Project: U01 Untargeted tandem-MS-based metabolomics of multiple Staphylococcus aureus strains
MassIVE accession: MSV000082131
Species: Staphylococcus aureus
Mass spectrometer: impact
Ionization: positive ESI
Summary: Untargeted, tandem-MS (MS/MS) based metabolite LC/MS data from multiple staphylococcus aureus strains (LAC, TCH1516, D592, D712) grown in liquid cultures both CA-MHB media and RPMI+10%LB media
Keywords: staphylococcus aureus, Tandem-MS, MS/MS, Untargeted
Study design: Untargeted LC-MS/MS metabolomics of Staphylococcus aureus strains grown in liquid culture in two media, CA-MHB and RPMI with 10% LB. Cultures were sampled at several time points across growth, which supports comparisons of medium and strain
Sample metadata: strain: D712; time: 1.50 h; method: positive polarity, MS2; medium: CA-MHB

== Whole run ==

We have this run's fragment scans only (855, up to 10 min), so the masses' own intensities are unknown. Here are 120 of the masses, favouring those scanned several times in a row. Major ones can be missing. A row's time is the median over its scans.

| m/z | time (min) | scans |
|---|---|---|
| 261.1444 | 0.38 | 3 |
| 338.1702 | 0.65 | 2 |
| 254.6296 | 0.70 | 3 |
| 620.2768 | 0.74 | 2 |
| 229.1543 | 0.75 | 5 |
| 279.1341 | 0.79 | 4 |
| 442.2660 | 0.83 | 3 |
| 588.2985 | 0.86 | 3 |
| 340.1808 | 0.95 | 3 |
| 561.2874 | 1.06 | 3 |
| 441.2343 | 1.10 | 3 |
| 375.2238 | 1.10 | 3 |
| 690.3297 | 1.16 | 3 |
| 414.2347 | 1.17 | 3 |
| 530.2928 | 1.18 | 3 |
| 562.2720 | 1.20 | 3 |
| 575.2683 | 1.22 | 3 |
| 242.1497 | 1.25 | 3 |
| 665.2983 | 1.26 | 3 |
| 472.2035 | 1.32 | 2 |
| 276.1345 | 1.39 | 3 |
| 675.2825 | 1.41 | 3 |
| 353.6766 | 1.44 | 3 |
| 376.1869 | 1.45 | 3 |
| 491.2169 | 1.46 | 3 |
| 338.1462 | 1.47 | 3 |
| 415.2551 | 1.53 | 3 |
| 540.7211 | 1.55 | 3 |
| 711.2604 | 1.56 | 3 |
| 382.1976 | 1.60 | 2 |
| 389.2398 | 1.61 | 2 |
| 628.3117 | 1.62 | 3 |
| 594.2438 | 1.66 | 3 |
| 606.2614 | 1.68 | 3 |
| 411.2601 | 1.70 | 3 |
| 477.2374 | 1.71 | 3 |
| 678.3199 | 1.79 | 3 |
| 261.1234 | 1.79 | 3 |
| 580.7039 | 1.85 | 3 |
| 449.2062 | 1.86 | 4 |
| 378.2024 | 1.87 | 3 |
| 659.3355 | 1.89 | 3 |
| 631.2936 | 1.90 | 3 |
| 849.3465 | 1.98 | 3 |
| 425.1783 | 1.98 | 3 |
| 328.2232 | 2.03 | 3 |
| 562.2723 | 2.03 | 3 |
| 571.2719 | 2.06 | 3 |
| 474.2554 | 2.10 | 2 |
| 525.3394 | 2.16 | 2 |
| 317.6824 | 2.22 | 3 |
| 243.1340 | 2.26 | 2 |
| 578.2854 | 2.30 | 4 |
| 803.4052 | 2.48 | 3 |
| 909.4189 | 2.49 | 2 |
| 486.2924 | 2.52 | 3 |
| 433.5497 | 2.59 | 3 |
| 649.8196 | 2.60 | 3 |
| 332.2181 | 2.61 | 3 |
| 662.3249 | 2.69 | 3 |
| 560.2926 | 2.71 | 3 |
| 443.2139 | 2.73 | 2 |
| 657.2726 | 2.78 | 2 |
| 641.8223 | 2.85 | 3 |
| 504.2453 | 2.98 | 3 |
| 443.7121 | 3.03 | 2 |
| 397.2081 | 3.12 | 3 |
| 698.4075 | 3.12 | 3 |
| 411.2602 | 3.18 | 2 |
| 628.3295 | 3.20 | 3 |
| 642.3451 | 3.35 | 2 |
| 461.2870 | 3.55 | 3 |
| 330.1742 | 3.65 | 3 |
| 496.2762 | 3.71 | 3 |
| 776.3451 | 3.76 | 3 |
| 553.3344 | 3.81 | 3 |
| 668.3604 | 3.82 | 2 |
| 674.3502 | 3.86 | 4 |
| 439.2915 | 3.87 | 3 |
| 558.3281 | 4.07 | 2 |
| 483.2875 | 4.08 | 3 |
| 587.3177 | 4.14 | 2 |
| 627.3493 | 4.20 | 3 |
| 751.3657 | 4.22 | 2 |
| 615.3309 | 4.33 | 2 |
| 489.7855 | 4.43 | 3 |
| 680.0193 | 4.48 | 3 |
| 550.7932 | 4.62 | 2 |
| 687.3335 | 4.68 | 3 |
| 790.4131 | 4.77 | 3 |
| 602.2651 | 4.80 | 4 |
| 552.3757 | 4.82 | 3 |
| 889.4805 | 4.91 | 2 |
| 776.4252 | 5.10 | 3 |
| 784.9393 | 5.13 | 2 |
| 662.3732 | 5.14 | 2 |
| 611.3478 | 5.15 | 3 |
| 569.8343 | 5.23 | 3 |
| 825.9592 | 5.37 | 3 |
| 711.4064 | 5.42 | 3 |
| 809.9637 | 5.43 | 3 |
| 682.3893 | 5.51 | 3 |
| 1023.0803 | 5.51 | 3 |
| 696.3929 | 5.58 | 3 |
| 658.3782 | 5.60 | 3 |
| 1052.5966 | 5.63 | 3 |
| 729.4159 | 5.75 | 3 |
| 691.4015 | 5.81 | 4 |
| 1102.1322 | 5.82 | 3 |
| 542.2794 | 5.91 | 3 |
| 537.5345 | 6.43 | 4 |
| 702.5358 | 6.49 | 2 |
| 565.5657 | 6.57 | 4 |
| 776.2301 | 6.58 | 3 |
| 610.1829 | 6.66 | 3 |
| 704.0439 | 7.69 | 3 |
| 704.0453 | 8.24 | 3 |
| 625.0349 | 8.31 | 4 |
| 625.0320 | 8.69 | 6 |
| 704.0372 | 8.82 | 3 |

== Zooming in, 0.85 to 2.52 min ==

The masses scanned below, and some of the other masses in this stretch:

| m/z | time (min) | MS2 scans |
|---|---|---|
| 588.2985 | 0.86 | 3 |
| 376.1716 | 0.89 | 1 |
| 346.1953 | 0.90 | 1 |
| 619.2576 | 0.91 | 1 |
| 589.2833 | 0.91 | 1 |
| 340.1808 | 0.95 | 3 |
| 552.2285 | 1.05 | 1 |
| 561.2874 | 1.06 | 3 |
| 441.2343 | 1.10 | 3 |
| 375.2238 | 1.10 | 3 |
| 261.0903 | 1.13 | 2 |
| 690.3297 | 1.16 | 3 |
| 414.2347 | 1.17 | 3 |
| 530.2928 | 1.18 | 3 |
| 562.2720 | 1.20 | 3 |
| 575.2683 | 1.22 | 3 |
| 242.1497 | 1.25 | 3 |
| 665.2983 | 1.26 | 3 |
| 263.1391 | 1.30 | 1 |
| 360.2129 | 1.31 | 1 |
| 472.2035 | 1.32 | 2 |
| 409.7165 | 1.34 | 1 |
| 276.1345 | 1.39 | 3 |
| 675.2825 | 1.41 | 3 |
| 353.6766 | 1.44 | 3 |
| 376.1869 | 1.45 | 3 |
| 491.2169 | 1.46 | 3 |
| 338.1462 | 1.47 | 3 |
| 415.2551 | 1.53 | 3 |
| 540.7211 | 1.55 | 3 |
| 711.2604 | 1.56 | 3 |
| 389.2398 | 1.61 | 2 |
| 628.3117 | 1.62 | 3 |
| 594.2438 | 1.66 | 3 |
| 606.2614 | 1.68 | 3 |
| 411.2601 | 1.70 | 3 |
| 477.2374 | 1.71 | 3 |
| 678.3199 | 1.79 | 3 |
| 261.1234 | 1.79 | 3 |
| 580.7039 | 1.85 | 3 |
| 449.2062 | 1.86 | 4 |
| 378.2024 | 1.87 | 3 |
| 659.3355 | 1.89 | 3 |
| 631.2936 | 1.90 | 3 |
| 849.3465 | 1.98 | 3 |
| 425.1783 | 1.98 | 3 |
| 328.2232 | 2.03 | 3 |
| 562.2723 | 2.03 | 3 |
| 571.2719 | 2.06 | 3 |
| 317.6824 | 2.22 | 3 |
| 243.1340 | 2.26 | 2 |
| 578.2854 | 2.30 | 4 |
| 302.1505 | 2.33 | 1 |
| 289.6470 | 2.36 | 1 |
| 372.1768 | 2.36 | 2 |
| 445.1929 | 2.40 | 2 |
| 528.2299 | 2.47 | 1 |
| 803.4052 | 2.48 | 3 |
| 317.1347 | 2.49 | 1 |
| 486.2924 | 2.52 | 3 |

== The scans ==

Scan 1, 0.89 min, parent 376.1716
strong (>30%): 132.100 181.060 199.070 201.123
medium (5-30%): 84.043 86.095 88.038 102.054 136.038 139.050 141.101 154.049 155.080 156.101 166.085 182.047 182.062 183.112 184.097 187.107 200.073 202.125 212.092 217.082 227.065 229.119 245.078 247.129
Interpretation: Tentatively Glu-Asp-Leu, CC(C)CC(NC(=O)C(CC(=O)O)NC(=O)C(N)CCC(=O)O)C(=O)O or a related isomer (C15H25N3O8, [M+H]+). Likely class: Polypeptides.
Peak formulas, by exact mass: 86.095 = C5H12N+; 88.038 = C3H6NO2+; 102.054 = C4H8NO2+; 132.100 = C6H14NO2+; 136.038 = C7H6NO2+; 139.050 = C6H7N2O2+; 141.101 = C7H13N2O+; 154.049 = C7H8NO3+; 155.080 = C7H11N2O2+; 156.101 = C8H14NO2+; 166.085 = C9H12NO2+; 181.060 = C8H9N2O3+; 183.112 = C9H15N2O2+; 184.097 = C9H14NO3+; 187.107 = C8H15N2O3+; 199.070 = C8H11N2O4+; 201.123 = C9H17N2O3+; 212.092 = C10H14NO4+; 217.082 = C8H13N2O5+; 227.065 = C9H11N2O5+; 229.119 = C10H17N2O4+; 247.129 = C10H19N2O5+
Candidates for C15H25N3O8 [M+H]+, with the chance of each: 0.18 Glu-Asp-Leu, CC(C)CC(NC(=O)C(CC(=O)O)NC(=O)C(N)CCC(=O)O)C(=O)O; 0.08 Glu-Asp-Ile, CCC(C)C(NC(=O)C(CC(=O)O)NC(=O)C(N)CCC(=O)O)C(=O)O; 0.74 none of these

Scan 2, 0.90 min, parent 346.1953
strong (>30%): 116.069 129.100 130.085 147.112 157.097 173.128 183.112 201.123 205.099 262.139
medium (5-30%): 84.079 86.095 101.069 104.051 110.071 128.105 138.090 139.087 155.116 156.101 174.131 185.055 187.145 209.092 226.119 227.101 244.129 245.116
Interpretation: Ion C15H28N3O6+, likely [M+H]+ of C15H27N3O6; structure open. A better scan would help confirm this.
Peak formulas, by exact mass: 84.079 = C5H10N+; 86.095 = C5H12N+; 101.069 = C4H9N2O+; 110.071 = C5H8N3+; 116.069 = C5H10NO2+; 129.100 = C6H13N2O+; 130.085 = C6H12NO2+; 138.090 = C8H12NO+; 147.112 = C6H15N2O2+; 155.116 = C8H15N2O+; 156.101 = C8H14NO2+; 157.097 = C7H13N2O2+; 173.128 = C8H17N2O2+; 183.112 = C9H15N2O2+; 185.055 = C7H9N2O4+; 187.145 = C9H19N2O2+; 201.123 = C9H17N2O3+; 227.101 = C10H15N2O4+; 244.129 = C10H18N3O4+; 262.139 = C10H20N3O5+ loss of C5H8O
Candidates for C15H27N3O6 [M+H]+, with the chance of each: 0.34 Glu-Val-Val, CC(C)C(NC(=O)C(NC(=O)C(N)CCC(=O)O)C(C)C)C(=O)O; 0.66 none of these

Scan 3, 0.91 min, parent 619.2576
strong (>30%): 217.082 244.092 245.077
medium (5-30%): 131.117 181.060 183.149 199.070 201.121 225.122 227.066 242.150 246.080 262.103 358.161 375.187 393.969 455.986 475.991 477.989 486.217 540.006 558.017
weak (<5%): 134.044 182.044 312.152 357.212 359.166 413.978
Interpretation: Ion C24H39N6O13+, likely [M+H]+ of C24H38N6O13; structure open.
Peak formulas, by exact mass: 131.117 = C6H15N2O+; 134.044 = C4H8NO4+; 181.060 = C8H9N2O3+; 183.149 = C10H19N2O+; 225.122 = C11H17N2O3+; 242.150 = C11H20N3O3+; 244.092 = C9H14N3O5+; 262.103 = C9H16N3O6+

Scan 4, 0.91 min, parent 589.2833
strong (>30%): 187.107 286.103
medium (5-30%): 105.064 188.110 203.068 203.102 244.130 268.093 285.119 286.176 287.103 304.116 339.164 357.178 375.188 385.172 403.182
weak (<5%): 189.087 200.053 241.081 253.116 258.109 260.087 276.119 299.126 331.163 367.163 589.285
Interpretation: Tentative composition C24H41N6O11+.
Peak formulas, by exact mass: 105.064 = C3H9N2O2+; 187.107 = C8H15N2O3+; 200.053 = C8H10NO5+; 253.116 = C12H17N2O4+; 260.087 = C9H14N3O6+; 285.119 = C11H17N4O5+; 331.163 = C18H23N2O4+; 357.178 = C15H25N4O6+; 589.285 = C24H41N6O11+ (precursor)

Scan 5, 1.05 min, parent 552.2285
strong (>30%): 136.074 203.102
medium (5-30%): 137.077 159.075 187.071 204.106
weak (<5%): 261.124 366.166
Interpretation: Tentatively CC(NC(=O)C(N)CC(=O)O)C(=O)NC(Cc1ccc(O)cc1)C(=O)N1CCCC1C(=O)NC(CO)C(=O)O or a related isomer (C24H33N5O10, [M+H]+). Likely class: Polypeptides.
Peak formulas, by exact mass: 136.074 = C8H10NO+; 159.075 = C6H11N2O3+; 187.071 = C7H11N2O4+; 203.102 = C8H15N2O4+

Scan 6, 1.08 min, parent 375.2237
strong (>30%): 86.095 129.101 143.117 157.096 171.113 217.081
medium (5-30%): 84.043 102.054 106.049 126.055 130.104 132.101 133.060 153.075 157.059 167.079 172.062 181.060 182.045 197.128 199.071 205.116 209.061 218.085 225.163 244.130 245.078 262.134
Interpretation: Ion C16H31N4O6+, likely [M+H]+ of C16H30N4O6; structure open. A better scan would help confirm this.
Peak formulas, by exact mass: 84.043 = C4H6NO+; 102.054 = C4H8NO2+; 106.049 = C3H8NO3+; 126.055 = C6H8NO2+; 129.101 = C6H13N2O+; 132.101 = C6H14NO2+; 133.060 = C4H9N2O3+; 143.117 = C7H15N2O+; 157.059 = C6H9N2O3+; 157.096 = C7H13N2O2+; 167.079 = C8H11N2O2+; 171.113 = C8H15N2O2+; 181.060 = C8H9N2O3+; 182.045 = C8H8NO4+; 197.128 = C10H17N2O2+; 199.071 = C8H11N2O4+; 205.116 = C8H17N2O4+; 217.081 = C8H13N2O5+

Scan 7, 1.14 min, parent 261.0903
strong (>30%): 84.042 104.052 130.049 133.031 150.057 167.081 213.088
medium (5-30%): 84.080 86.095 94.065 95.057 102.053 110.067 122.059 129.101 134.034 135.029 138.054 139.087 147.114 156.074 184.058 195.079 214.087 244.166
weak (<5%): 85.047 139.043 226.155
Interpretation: Ion C10H17N2O4S+, likely [M+H]+ of C10H16N2O4S; structure open. Likely class: Carboxylic acids and derivatives.
Peak formulas, by exact mass: 84.080 = C5H10N+; 86.095 = C5H12N+; 94.065 = C6H8N+; 104.052 = C4H10NS+; 122.059 = C7H8NO+; 129.101 = C6H13N2O+; 130.049 = C5H8NO3+; 133.031 = C5H9O2S+; 138.054 = C7H8NO2+; 139.043 = C4H11O3S+; 139.087 = C7H11N2O+; 150.057 = C5H12NO2S+; 167.081 = C8H11N2O2+ loss of C2H6O2S; 184.058 = C8H10NO4+ loss of C2H7NS; 195.079 = C6H15N2O3S+ loss of C4H2O
Candidates for C10H16N2O4S [M+H]+, with the chance of each: 0.37 PyroGlu-Met, CSCCC(NC(=O)C1CCC(=O)N1)C(=O)O; 0.63 none of these

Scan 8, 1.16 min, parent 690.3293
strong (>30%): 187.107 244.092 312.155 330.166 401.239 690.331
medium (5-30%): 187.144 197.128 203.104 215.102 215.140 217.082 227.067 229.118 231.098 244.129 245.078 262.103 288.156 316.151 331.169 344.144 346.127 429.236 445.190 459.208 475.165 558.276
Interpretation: Ion C28H48N7O13+, likely [M+H]+ of C28H47N7O13; structure open.
Peak formulas, by exact mass: 187.107 = C8H15N2O3+; 187.144 = C9H19N2O2+; 197.128 = C10H17N2O2+; 215.140 = C10H19N2O3+; 475.165 = C18H27N4O11+; 558.276 = C24H40N5O10+; 690.331 = C28H48N7O13+ (precursor)

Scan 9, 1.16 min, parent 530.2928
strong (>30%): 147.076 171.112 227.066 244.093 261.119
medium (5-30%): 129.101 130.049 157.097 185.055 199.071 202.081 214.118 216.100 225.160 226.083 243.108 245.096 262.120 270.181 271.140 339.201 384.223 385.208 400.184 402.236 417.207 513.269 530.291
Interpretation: Tentatively CCC(C)C(N)C(=O)NCC(=O)NC(C(=O)NC(CC(N)=O)C(=O)NC(CCC(N)=O)C(=O)O)C(C)C or a related isomer (C22H39N7O8, [M+H]+). Likely class: Polypeptides.
Peak formulas, by exact mass: 129.101 = C6H13N2O+; 130.049 = C5H8NO3+; 147.076 = C5H11N2O3+; 157.097 = C7H13N2O2+; 171.112 = C8H15N2O2+; 214.118 = C9H16N3O3+; 225.160 = C12H21N2O2+; 261.119 = C9H17N4O5+; 270.181 = C13H24N3O3+; 384.223 = C17H30N5O5+; 385.208 = C17H29N4O6+; 417.207 = C16H29N6O7+; 530.291 = C22H40N7O8+ (precursor)
Candidates for C22H39N7O8 [M+H]+, with the chance of each: 0.14 CCC(C)C(N)C(=O)NCC(=O)NC(C(=O)NC(CC(N)=O)C(=O)NC(CCC(N)=O)C(=O)O)C(C)C; 0.03 CC(C)CC(N)C(=O)NCC(=O)NC(C(=O)NC(CC(N)=O)C(=O)NC(CCC(N)=O)C(=O)O)C(C)C (in silico); 0.83 none of these

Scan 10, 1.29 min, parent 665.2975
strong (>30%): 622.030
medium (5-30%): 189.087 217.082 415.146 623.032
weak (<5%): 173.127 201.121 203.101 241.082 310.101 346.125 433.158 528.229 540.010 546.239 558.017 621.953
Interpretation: Ion C26H45N6O14+, likely [M+H]+ of C26H44N6O14; structure open. Some main peaks are unassigned, so the spectrum may be mixed.

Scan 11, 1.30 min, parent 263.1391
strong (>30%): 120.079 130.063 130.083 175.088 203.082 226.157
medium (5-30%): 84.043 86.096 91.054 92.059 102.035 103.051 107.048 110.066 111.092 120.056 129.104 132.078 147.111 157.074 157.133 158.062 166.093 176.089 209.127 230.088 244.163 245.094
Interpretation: Tentative composition C14H19N2O3+.
Peak formulas, by exact mass: 84.043 = C4H6NO+; 86.096 = C5H12N+; 91.054 = C7H7+; 103.051 = C3H7N2O2+; 107.048 = C7H7O+; 111.092 = C6H11N2+; 203.082 = C11H11N2O2+ loss of C3H8O; 209.127 = C11H17N2O2+ loss of C3H2O

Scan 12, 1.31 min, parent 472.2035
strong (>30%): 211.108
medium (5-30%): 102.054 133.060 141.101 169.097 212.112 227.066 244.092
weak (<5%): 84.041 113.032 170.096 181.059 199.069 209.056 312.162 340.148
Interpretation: Tentative composition C19H30N5O9+.
Peak formulas, by exact mass: 102.054 = C4H8NO2+; 133.060 = C4H9N2O3+; 141.101 = C7H13N2O+; 169.097 = C8H13N2O2+; 181.059 = C8H9N2O3+; 211.108 = C10H15N2O3+; 227.066 = C9H11N2O5+; 244.092 = C9H14N3O5+

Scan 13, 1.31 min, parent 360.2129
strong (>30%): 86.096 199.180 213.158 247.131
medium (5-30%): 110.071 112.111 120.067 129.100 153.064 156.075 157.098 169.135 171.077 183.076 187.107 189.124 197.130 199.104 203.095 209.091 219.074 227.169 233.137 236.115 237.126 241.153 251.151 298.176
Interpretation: Ion C16H30N3O6+, likely [M+H]+ of C16H29N3O6; structure open. A better scan would help confirm this.
Peak formulas, by exact mass: 86.096 = C5H12N+; 110.071 = C5H8N3+; 112.111 = C7H14N+; 153.064 = C7H9N2O2+; 156.075 = C6H10N3O2+; 171.077 = C7H11N2O3+; 183.076 = C8H11N2O3+; 187.107 = C8H15N2O3+; 197.130 = C15H17+; 199.180 = C11H23N2O+; 213.158 = C11H21N2O2+; 233.137 = C11H21O5+; 241.153 = C12H21N2O3+; 247.131 = C15H19O3+; 298.176 = C14H24N3O4+ loss of C2H6O2
Candidates for C16H29N3O6 [M+H]+, with the chance of each: 0.04 Ile-Ile-Asp, CCC(C)C(N)C(=O)NC(C(=O)NC(CC(=O)O)C(=O)O)C(C)CC; 0.04 Ile-Leu-Asp, CCC(C)C(N)C(=O)NC(CC(C)C)C(=O)NC(CC(=O)O)C(=O)O; 0.04 Leu-Ile-Asp, CCC(C)C(NC(=O)C(N)CC(C)C)C(=O)NC(CC(=O)O)C(=O)O; 0.03 Leu-Leu-Asp, CC(C)CC(N)C(=O)NC(CC(C)C)C(=O)NC(CC(=O)O)C(=O)O; 0.85 none of these

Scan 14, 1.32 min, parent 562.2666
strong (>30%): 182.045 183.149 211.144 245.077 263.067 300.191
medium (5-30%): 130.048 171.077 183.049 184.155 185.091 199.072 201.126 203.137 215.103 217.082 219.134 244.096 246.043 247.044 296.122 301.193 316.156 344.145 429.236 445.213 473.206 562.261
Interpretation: Ion C23H40N5O11+, likely [M+H]+ of C23H39N5O11; structure open. A better scan would help confirm this.
Peak formulas, by exact mass: 183.149 = C10H19N2O+; 185.091 = C8H13N2O3+; 201.126 = C14H17O+; 203.137 = C9H19N2O3+; 211.144 = C11H19N2O2+; 215.103 = C9H15N2O4+; 217.082 = C8H13N2O5+; 219.134 = C9H19N2O4+; 244.096 = C14H14NO3+; 245.077 = C9H13N2O6+; 246.043 = C5H12NO10+; 296.122 = C13H18N3O5+; 300.191 = C14H26N3O4+; 344.145 = C14H22N3O7+

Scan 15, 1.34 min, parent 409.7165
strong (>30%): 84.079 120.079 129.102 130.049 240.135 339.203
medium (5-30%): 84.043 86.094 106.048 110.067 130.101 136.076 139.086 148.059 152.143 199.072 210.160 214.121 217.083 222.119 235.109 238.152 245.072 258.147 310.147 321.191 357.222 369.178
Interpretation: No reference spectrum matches. No confident formula. By mass alone: 152.143 C10H18N+, 136.076 C8H10NO+, 130.049 C5H8NO3+, 84.079 C5H10N+. Commonly read as 84.079 (lysine or pipecolate immonium), though other structures fit.

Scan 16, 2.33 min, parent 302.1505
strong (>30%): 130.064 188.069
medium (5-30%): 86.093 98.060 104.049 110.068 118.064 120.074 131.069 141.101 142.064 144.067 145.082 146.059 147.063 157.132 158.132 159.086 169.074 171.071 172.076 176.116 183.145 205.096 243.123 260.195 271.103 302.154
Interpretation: Ion C16H20N3O3+, likely [M+H]+ of C16H19N3O3; structure open. A better scan would help confirm this.
Peak formulas, by exact mass: 98.060 = C5H8NO+; 104.049 = C7H6N+; 118.064 = C8H8N+; 130.064 = C9H8N+; 141.101 = C7H13N2O+; 142.064 = C10H8N+; 146.059 = C9H8NO+; 169.074 = C11H9N2+; 176.116 = C10H14N3+; 188.069 = C11H10NO2+; 205.096 = C11H13N2O2+ loss of C5H7NO
Candidates for C16H19N3O3 [M+H]+, with the chance of each: 0.11 prolyltryptophan, O=C(O)C(Cc1c[nH]c2ccccc12)NC(=O)C1CCCN1; 0.89 none of these

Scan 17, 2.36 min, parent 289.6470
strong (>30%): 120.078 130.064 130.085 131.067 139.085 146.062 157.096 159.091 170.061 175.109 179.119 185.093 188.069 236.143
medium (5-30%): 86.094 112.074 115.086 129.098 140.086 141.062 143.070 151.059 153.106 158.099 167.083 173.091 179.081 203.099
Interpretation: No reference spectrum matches. No confident formula.

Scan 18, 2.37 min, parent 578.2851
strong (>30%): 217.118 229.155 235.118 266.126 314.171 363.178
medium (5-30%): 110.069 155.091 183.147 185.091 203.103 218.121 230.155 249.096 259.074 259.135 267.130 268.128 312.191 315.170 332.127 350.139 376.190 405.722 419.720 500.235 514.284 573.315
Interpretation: Ion C24H44N5O9S+, likely [M+H]+ of C24H43N5O9S; structure open. A better scan would help confirm this.
Peak formulas, by exact mass: 155.091 = C6H11N4O+; 183.147 = C10H19N2O+; 185.091 = C8H13N2O3+; 203.103 = C8H15N2O4+; 217.118 = C9H17N2O4+; 229.155 = C11H21N2O3+; 259.135 = C13H23O3S+; 268.128 = C12H18N3O4+; 332.127 = C13H22N3O5S+; 350.139 = C13H24N3O6S+; 363.178 = C20H27O6+; 500.235 = C18H38N5O9S+ loss of C6H6

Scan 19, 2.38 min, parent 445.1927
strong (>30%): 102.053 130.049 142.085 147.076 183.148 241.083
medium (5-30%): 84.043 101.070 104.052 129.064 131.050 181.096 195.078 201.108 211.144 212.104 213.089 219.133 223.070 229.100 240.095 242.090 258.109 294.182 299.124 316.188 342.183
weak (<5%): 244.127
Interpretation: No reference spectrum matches. No confident formula. By mass alone: 102.053 C4H8NO2+, 101.070 C4H9N2O+.

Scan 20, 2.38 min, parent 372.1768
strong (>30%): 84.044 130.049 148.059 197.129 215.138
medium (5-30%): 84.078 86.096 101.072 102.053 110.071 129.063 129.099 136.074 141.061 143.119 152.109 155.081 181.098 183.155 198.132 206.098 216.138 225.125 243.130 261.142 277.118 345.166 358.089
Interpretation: Ion formula C16H26N3O7+; adduct and structure open.
Peak formulas, by exact mass: 84.044 = C4H6NO+; 86.096 = C5H12N+; 101.072 = C4H9N2O+; 102.053 = C4H8NO2+; 110.071 = C5H8N3+; 130.049 = C5H8NO3+; 136.074 = C8H10NO+; 148.059 = C5H10NO4+; 155.081 = C7H11N2O2+; 181.098 = C9H13N2O2+; 215.138 = C10H19N2O3+; 216.138 = C14H18NO+; 261.142 = C11H21N2O5+; 277.118 = C14H17N2O4+; 345.166 = C15H25N2O7+ loss of HCN
Candidates, with the chance of each: 0.12 Glu-Leu-Glu, CC(C)CC(NC(=O)C(N)CCC(=O)O)C(=O)NC(CCC(=O)O)C(=O)O as [M+H-H2O]+; 0.04 CC(C)CC(NC(=O)C1CCC(=O)N1)C(=O)NC(CCC(=O)O)C(=O)O as [M+H]+ (in silico); 0.03 CCC(C)C(NC(=O)C1CCC(=O)N1)C(=O)NC(CCC(=O)O)C(=O)O as [M+H]+ (in silico); 0.81 none of these

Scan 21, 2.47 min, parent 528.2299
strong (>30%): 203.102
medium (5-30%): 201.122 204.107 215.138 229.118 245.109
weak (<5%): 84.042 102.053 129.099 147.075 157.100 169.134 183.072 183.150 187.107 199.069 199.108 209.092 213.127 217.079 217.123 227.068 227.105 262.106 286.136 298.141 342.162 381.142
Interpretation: Tentative composition C22H34N5O10+.
Peak formulas, by exact mass: 201.122 = C9H17N2O3+; 203.102 = C8H15N2O4+; 215.138 = C10H19N2O3+; 229.118 = C10H17N2O4+; 245.109 = C5H17N4O7+

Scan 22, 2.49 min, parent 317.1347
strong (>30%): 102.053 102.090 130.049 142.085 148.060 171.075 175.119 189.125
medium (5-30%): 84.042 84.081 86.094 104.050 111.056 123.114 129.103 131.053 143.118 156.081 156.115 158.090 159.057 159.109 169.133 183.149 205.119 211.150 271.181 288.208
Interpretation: Ion C13H21N2O7+, likely [M+H]+ of C13H20N2O7; structure open. Likely class: Carboxylic acids and derivatives. A better scan would help confirm this.
Peak formulas, by exact mass: 84.081 = C5H10N+; 102.090 = C5H12NO+; 104.050 = C7H6N+; 130.049 = C5H8NO3+; 142.085 = C7H12NO2+; 143.118 = C7H15N2O+; 148.060 = C5H10NO4+; 156.081 = C11H10N+; 169.133 = C9H17N2O+; 171.075 = C7H11N2O3+; 183.149 = C10H19N2O+; 205.119 = C8H17N2O4+

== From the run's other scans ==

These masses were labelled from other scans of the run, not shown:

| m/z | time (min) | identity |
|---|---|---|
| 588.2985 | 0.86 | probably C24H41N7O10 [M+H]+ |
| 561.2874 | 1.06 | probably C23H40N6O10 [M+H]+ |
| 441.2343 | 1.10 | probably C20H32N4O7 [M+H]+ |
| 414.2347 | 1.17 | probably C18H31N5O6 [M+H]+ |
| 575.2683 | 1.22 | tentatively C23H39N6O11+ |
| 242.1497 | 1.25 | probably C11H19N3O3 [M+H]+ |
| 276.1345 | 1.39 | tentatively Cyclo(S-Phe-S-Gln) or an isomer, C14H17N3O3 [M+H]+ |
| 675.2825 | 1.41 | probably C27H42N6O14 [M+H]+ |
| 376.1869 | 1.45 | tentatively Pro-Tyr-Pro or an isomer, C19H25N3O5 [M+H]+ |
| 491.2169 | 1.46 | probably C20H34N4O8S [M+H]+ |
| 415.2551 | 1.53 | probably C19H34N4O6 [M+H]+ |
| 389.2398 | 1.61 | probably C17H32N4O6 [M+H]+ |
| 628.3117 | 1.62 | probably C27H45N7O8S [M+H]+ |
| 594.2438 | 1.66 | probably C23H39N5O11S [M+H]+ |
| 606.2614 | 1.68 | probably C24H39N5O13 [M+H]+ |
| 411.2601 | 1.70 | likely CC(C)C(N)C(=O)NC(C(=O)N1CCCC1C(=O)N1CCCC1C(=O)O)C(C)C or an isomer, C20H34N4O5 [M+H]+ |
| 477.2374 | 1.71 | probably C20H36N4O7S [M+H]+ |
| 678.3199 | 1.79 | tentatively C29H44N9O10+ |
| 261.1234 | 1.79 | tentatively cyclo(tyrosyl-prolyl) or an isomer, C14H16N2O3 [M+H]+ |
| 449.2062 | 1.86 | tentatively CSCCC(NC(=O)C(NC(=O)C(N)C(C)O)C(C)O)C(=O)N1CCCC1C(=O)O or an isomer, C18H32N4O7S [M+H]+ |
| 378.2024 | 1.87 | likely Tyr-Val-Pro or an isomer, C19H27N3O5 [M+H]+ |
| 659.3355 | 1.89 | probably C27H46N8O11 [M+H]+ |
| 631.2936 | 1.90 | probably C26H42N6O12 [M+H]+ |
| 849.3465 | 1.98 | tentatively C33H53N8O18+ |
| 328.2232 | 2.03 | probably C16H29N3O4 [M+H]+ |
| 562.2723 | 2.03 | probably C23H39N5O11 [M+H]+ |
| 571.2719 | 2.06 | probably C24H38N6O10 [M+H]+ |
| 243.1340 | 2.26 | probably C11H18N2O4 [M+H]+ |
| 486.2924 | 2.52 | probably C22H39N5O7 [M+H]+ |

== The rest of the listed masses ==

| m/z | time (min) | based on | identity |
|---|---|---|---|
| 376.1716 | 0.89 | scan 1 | tentatively Glu-Asp-Leu or an isomer, C15H25N3O8 [M+H]+ |
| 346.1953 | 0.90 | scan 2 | probably C15H27N3O6 [M+H]+ |
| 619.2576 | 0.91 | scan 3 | probably C24H38N6O13 [M+H]+ |
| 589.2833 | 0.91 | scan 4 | tentatively C24H41N6O11+ |
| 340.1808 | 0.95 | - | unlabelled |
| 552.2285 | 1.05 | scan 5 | tentatively CC(NC(=O)C(N)CC(=O)O)C(=O)NC(Cc1ccc(O)cc1)C(=O)N1CCCC1C(=O)NC(CO)C(=O)O or an isomer, C24H33N5O10 [M+H]+ |
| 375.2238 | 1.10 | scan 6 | probably C16H30N4O6 [M+H]+ |
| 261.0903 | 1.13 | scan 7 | probably C10H16N2O4S [M+H]+ |
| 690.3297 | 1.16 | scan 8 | probably C28H47N7O13 [M+H]+ |
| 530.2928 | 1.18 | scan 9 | tentatively CCC(C)C(N)C(=O)NCC(=O)NC(C(=O)NC(CC(N)=O)C(=O)NC(CCC(N)=O)C(=O)O)C(C)C or an isomer, C22H39N7O8 [M+H]+ |
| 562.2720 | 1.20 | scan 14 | probably C23H39N5O11 [M+H]+ |
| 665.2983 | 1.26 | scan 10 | probably C26H44N6O14 [M+H]+ (the spectrum may be mixed) |
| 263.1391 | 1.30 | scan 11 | tentatively C14H19N2O3+ |
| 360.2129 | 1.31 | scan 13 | probably C16H29N3O6 [M+H]+ |
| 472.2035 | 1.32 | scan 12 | tentatively C19H30N5O9+ |
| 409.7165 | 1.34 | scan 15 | unlabelled |
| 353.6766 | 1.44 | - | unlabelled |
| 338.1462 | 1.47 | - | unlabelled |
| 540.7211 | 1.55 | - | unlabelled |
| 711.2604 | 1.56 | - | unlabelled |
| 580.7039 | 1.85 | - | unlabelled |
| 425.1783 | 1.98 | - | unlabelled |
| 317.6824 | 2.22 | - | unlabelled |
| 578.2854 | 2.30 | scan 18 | probably C24H43N5O9S [M+H]+ |
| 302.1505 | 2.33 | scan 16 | probably C16H19N3O3 [M+H]+ |
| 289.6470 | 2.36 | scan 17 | unlabelled |
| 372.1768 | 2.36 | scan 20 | C16H26N3O7+ |
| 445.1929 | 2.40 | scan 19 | unlabelled |
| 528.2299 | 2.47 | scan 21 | tentatively C22H34N5O10+ |
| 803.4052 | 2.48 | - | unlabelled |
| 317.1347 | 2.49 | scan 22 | probably C13H20N2O7 [M+H]+ |